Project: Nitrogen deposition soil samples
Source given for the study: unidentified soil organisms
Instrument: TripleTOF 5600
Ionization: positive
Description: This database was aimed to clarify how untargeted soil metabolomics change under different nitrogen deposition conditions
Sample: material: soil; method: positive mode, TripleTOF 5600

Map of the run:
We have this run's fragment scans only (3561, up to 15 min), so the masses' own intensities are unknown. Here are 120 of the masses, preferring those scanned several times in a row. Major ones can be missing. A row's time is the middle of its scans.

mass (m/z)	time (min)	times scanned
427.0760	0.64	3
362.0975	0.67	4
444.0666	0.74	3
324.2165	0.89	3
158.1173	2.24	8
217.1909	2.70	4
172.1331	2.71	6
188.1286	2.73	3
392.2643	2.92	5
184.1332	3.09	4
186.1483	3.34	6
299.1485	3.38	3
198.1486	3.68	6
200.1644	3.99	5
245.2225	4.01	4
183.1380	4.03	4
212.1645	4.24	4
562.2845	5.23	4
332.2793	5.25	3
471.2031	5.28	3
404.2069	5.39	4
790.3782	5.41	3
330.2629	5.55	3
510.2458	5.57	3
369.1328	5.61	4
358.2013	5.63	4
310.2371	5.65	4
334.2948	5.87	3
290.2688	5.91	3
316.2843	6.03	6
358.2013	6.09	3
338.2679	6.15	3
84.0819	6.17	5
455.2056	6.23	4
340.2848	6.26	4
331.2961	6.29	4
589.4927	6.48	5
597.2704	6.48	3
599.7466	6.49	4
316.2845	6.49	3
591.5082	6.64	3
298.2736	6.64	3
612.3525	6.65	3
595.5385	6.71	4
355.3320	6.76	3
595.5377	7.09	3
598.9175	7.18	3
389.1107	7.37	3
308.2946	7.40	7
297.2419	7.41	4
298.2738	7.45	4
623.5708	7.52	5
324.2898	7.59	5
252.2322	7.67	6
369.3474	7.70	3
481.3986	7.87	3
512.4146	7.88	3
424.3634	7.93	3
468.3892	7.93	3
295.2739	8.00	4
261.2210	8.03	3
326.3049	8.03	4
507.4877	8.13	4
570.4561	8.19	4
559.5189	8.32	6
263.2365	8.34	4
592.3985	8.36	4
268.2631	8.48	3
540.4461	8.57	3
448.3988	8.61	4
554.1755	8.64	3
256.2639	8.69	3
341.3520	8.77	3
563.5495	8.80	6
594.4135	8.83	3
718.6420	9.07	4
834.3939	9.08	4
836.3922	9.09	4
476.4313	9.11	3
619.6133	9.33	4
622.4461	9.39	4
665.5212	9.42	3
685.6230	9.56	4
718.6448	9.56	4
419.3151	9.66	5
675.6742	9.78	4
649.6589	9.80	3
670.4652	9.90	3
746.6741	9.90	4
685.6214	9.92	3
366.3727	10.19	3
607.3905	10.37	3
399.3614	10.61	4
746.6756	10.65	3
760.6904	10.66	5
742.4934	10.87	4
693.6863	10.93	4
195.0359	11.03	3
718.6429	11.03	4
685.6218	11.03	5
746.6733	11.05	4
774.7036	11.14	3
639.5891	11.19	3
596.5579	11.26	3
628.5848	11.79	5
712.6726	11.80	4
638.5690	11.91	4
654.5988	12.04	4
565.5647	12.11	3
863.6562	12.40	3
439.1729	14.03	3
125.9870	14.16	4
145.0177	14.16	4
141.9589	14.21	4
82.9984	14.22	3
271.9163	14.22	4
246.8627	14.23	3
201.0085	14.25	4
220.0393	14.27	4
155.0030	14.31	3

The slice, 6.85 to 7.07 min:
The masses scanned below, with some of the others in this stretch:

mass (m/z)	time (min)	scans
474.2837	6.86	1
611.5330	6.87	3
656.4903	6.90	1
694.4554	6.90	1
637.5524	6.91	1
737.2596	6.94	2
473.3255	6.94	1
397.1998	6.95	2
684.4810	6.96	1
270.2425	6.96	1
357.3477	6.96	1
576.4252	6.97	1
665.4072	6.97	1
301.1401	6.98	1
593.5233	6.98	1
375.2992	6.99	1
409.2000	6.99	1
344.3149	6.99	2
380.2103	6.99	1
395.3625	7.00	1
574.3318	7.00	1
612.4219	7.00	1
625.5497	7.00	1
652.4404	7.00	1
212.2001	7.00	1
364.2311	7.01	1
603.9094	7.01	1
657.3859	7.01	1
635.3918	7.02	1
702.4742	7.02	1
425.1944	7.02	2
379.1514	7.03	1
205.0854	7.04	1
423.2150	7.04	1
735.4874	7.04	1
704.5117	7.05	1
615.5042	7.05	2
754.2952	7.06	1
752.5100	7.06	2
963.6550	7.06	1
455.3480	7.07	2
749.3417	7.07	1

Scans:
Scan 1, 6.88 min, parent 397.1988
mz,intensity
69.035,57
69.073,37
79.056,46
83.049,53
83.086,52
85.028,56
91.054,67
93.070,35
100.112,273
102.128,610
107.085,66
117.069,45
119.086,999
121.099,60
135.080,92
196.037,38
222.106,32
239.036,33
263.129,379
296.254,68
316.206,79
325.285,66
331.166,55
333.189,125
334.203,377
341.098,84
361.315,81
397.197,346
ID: Tentative composition C24H29O5+. A better scan would help confirm this.

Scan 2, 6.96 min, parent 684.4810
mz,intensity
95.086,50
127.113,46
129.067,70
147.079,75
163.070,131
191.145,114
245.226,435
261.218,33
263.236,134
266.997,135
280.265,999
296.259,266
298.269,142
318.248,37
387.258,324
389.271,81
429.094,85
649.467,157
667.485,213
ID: Tentative composition C34H71NO10P+. (p = 0.64).
Peaks:
95.086: C7H11+
127.113: C8H15O+
245.226: C18H29+
263.236: C18H31O+
280.265: C18H34NO+
296.259: C18H34NO2+

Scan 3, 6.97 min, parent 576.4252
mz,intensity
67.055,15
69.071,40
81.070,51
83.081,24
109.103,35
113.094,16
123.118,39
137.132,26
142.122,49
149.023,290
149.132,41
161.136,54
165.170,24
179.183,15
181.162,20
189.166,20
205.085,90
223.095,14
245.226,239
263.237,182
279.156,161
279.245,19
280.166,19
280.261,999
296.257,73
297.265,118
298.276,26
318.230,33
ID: Tentative formulas, best first: C34H58NO6+ 0.62. Assuming C34H58NO6+: assigned product ions: 296.257 C18H34NO2+, 280.261 C18H34NO+, 263.237 C18H31O+, 245.226 C18H29+, 205.085 C12H13O3+, 149.132 C11H17+, 149.023 C8H5O3+, 81.070 C6H9+. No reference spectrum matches.

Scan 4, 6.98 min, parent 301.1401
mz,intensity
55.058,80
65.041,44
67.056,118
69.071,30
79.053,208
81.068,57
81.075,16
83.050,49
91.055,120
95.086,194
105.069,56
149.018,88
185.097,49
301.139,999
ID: Tentative composition C16H22NaO4+. (p = 0.63).
Peaks:
69.071: C5H9+
83.050: C5H7O+
91.055: C7H7+
95.086: C7H11+
185.097: C13H13O+
301.139: precursor

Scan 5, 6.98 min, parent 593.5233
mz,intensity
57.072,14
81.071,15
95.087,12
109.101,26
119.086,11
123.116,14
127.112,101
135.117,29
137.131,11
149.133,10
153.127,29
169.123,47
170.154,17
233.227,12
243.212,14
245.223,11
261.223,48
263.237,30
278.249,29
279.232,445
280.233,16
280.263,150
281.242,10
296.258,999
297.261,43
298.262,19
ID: Tentative formulas, best first: C36H69N2O4+ 0.31. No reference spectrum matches.

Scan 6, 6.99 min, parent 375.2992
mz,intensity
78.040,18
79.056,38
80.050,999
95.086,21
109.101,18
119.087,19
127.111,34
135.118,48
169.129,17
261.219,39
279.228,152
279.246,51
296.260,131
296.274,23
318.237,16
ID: Ion C23H39N2O2+, likely [M+H]+ of C23H38N2O2; structure open. (p = 0.78).
Peaks:
80.050: C5H6N+
135.118: C10H15+
279.246: C17H31N2O+ (loss of C6H8O)
296.260: C18H34NO2+ (loss of C5H5N)

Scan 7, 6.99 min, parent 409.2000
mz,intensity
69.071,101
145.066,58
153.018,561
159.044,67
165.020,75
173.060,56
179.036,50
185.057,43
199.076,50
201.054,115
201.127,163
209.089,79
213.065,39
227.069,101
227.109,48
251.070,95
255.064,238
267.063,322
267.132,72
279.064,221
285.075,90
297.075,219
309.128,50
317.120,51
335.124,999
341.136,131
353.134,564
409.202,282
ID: The ion is C25H29O5+. (p = 1.00).
Peaks:
69.071: C5H9+
145.066: C10H9O+
153.018: C7H5O4+
159.044: C10H7O2+
173.060: C11H9O2+
199.076: C13H11O2+
201.054: C12H9O3+
201.127: C14H17O+
227.069: C14H11O3+ (loss of C11H18O2)
227.109: C15H15O2+ (loss of C10H14O3)
251.070: C16H11O3+ (loss of C9H18O2)
255.064: C15H11O4+ (loss of C10H18O)
267.063: C16H11O4+ (loss of C9H18O)
279.064: C17H11O4+ (loss of C8H18O)
285.075: C16H13O5+ (loss of C9H16)
297.075: C17H13O5+ (loss of C8H16)
309.128: C23H17O+
341.136: C20H21O5+ (loss of C5H8)
409.202: precursor

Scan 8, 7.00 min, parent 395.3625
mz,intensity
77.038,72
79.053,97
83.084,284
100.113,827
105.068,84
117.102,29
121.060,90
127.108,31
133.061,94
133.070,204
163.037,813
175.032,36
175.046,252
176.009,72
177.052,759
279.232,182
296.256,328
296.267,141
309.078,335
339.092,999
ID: By mass alone: 100.113 C6H14N+, 83.084 C6H11+. No confident formula. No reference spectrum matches.

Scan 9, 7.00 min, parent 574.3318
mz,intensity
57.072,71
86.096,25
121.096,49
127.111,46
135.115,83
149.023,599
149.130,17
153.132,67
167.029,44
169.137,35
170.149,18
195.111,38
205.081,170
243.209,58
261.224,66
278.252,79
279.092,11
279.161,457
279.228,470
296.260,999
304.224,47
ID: Tentative composition C32H48NO8+. This ion alone may not settle the call. (p = 0.62).
Peaks:
57.072: C4H9+
127.111: C8H15O+
149.023: C8H5O3+
243.209: C18H27+
261.224: C18H29O+
296.260: C18H34NO2+

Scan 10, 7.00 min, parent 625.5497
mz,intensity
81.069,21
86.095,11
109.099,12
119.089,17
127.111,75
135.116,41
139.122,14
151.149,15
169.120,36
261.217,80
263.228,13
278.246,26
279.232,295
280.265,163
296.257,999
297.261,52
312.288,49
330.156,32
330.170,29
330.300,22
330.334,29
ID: Tentative formulas, best first: C37H73N2O5+ 0.33. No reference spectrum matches.

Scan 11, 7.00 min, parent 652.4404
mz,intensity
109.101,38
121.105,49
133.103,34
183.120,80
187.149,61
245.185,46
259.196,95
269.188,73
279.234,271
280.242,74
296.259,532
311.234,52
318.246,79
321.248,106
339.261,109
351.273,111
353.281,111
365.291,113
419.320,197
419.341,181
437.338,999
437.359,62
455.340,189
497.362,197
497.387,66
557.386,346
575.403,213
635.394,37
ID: Tentative composition C36H62NO9+. (p = 0.60).
Peaks:
187.149: C14H19+
269.188: C19H25O+
279.234: C18H31O2+
296.259: C18H34NO2+
311.234: C22H31O+
318.246: C20H32NO2+
351.273: C18H39O6+
353.281: C25H37O+
365.291: C19H41O6+
419.320: C26H43O4+
437.359: C27H49O4+
497.387: C29H53O6+ (loss of C7H9NO3)
557.386: C34H53O6+

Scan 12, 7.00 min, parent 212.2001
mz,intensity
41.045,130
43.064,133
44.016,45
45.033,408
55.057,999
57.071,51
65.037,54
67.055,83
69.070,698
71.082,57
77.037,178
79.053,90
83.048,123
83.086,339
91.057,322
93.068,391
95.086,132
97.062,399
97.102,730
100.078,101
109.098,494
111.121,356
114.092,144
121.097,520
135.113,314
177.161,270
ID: The ion is C13H26NO+. A better scan would help confirm this. Much of the strong signal is not assigned to this ion.

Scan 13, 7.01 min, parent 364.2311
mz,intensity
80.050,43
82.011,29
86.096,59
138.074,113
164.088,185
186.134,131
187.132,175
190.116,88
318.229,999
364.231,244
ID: Tentative formulas, best first: C17H34NO7+ 0.74. Top candidate: [M+H]+ of C17H33NO7. Assuming C17H34NO7+: fragment formulas: 318.229 C16H32NO5+, 187.132 C10H19O3+, 138.074 C4H12NO4+, 86.096 C5H12N+, 80.050 C5H6N+. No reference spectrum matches.

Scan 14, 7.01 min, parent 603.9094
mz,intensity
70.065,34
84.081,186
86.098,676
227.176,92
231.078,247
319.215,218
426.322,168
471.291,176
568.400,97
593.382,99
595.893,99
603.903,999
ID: By mass alone: 86.098 C5H12N+, 84.081 C5H10N+, 70.065 C4H8N+. Often a marker: 86.098 (leucine or isoleucine immonium), 84.081 (lysine or pipecolate immonium); isomers are possible. No confident formula. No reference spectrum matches.

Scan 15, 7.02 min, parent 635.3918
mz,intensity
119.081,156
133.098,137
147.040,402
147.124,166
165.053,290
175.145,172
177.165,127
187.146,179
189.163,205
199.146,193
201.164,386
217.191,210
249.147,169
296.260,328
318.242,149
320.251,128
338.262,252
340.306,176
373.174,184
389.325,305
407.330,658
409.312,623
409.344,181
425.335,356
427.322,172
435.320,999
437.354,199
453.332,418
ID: Ion C39H55O7+, likely [M+H]+ of C39H54O7; structure open. (p = 0.89). Class: Prenol lipids.
Peaks:
165.053: C9H9O3+
177.165: C13H21+
187.146: C14H19+
189.163: C14H21+
201.164: C15H21+
249.147: C15H21O3+
389.325: C22H45O5+
407.330: C29H43O+
409.344: C29H45O+
427.322: C28H43O3+
453.332: C30H45O3+ (loss of C9H10O4)

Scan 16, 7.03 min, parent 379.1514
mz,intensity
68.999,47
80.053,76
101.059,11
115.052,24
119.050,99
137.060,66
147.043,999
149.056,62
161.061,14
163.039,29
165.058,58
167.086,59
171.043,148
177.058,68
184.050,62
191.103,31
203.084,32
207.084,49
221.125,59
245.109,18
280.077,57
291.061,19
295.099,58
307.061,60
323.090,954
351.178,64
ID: Ion C23H23O5+, likely [M+H]+ of C23H22O5; structure open. (p = 0.70).
Peaks:
119.050: C8H7O+
137.060: C8H9O2+
147.043: C9H7O2+
167.086: C13H11+
171.043: C11H7O2+
295.099: C18H15O4+ (loss of C5H8O)
307.061: C18H11O5+ (loss of C5H12)
323.090: C19H15O5+ (loss of C4H8)

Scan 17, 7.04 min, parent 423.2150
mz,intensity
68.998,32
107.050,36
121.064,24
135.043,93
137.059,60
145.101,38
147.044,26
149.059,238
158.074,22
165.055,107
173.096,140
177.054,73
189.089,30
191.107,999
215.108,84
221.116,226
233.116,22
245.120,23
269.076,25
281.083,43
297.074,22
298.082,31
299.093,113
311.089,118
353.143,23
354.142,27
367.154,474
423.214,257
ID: The ion is C26H31O5+. (p = 1.00). Class: Isoflavonoids.
Peaks:
135.043: C8H7O2+
137.059: C8H9O2+
149.059: C9H9O2+
165.055: C9H9O3+
173.096: C12H13O+
177.054: C10H9O3+
191.107: C12H15O2+
215.108: C14H15O2+
221.116: C13H17O3+
281.083: C17H13O4+ (loss of C9H18O)
299.093: C17H15O5+ (loss of C9H16)
311.089: C18H15O5+ (loss of C8H16)
367.154: C22H23O5+ (loss of C4H8)
423.214: precursor

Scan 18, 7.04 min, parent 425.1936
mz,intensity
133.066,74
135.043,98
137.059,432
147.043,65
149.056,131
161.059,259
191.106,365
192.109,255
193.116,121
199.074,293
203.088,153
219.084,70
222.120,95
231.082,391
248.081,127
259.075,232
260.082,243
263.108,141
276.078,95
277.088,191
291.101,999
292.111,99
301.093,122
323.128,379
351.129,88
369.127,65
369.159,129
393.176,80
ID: Ion C25H29O6+, likely [M+H]+ of C25H28O6; structure open. (p = 0.72). Class: 2-arylbenzofuran flavonoids.
Candidates for C25H30O7 [M+H-H2O]+, with the chance of each:
11% COc1cc(C2Oc3c(OC)cc(C=CCO)cc3C2COC(=O)CC(C)C)ccc1O (in silico)
89% not listed
Peaks:
133.066: C9H9O+
135.043: C8H7O2+
137.059: C8H9O2+
147.043: C9H7O2+
161.059: C10H9O2+
191.106: C12H15O2+
199.074: C13H11O2+
203.088: C16H11+
231.082: C17H11O+ (loss of C8H18O5)
263.108: C18H15O2+ (loss of C7H14O4)
277.088: C18H13O3+ (loss of C7H16O3)
291.101: C19H15O3+ (loss of C6H14O3)
323.128: C20H19O4+ (loss of C5H10O2)

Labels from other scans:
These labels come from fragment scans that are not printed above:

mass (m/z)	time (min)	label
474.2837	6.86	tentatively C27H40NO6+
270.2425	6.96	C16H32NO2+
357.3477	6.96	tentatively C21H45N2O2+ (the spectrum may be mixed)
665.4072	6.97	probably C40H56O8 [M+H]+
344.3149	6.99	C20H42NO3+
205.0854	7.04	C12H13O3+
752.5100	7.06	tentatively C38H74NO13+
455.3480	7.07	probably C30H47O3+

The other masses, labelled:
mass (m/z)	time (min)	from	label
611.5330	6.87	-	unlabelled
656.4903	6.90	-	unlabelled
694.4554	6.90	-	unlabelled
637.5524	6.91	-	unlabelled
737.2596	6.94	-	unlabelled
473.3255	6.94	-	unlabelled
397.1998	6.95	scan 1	tentatively C24H29O5+
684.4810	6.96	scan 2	tentatively C34H71NO10P+
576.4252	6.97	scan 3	unlabelled
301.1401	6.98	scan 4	tentatively C16H22NaO4+
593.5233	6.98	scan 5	unlabelled
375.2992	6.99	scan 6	probably C23H38N2O2 [M+H]+
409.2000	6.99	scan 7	C25H29O5+
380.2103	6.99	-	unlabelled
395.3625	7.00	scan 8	unlabelled
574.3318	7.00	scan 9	tentatively C32H48NO8+
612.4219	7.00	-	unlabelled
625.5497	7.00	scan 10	unlabelled
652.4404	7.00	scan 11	tentatively C36H62NO9+
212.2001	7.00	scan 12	probably C13H26NO+ (the spectrum may be mixed)
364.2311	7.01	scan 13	unlabelled
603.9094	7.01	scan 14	unlabelled
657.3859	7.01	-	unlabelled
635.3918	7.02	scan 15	probably C39H54O7 [M+H]+
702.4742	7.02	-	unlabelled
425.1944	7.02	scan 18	probably C25H28O6 [M+H]+
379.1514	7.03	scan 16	probably C23H22O5 [M+H]+
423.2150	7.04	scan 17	C26H31O5+
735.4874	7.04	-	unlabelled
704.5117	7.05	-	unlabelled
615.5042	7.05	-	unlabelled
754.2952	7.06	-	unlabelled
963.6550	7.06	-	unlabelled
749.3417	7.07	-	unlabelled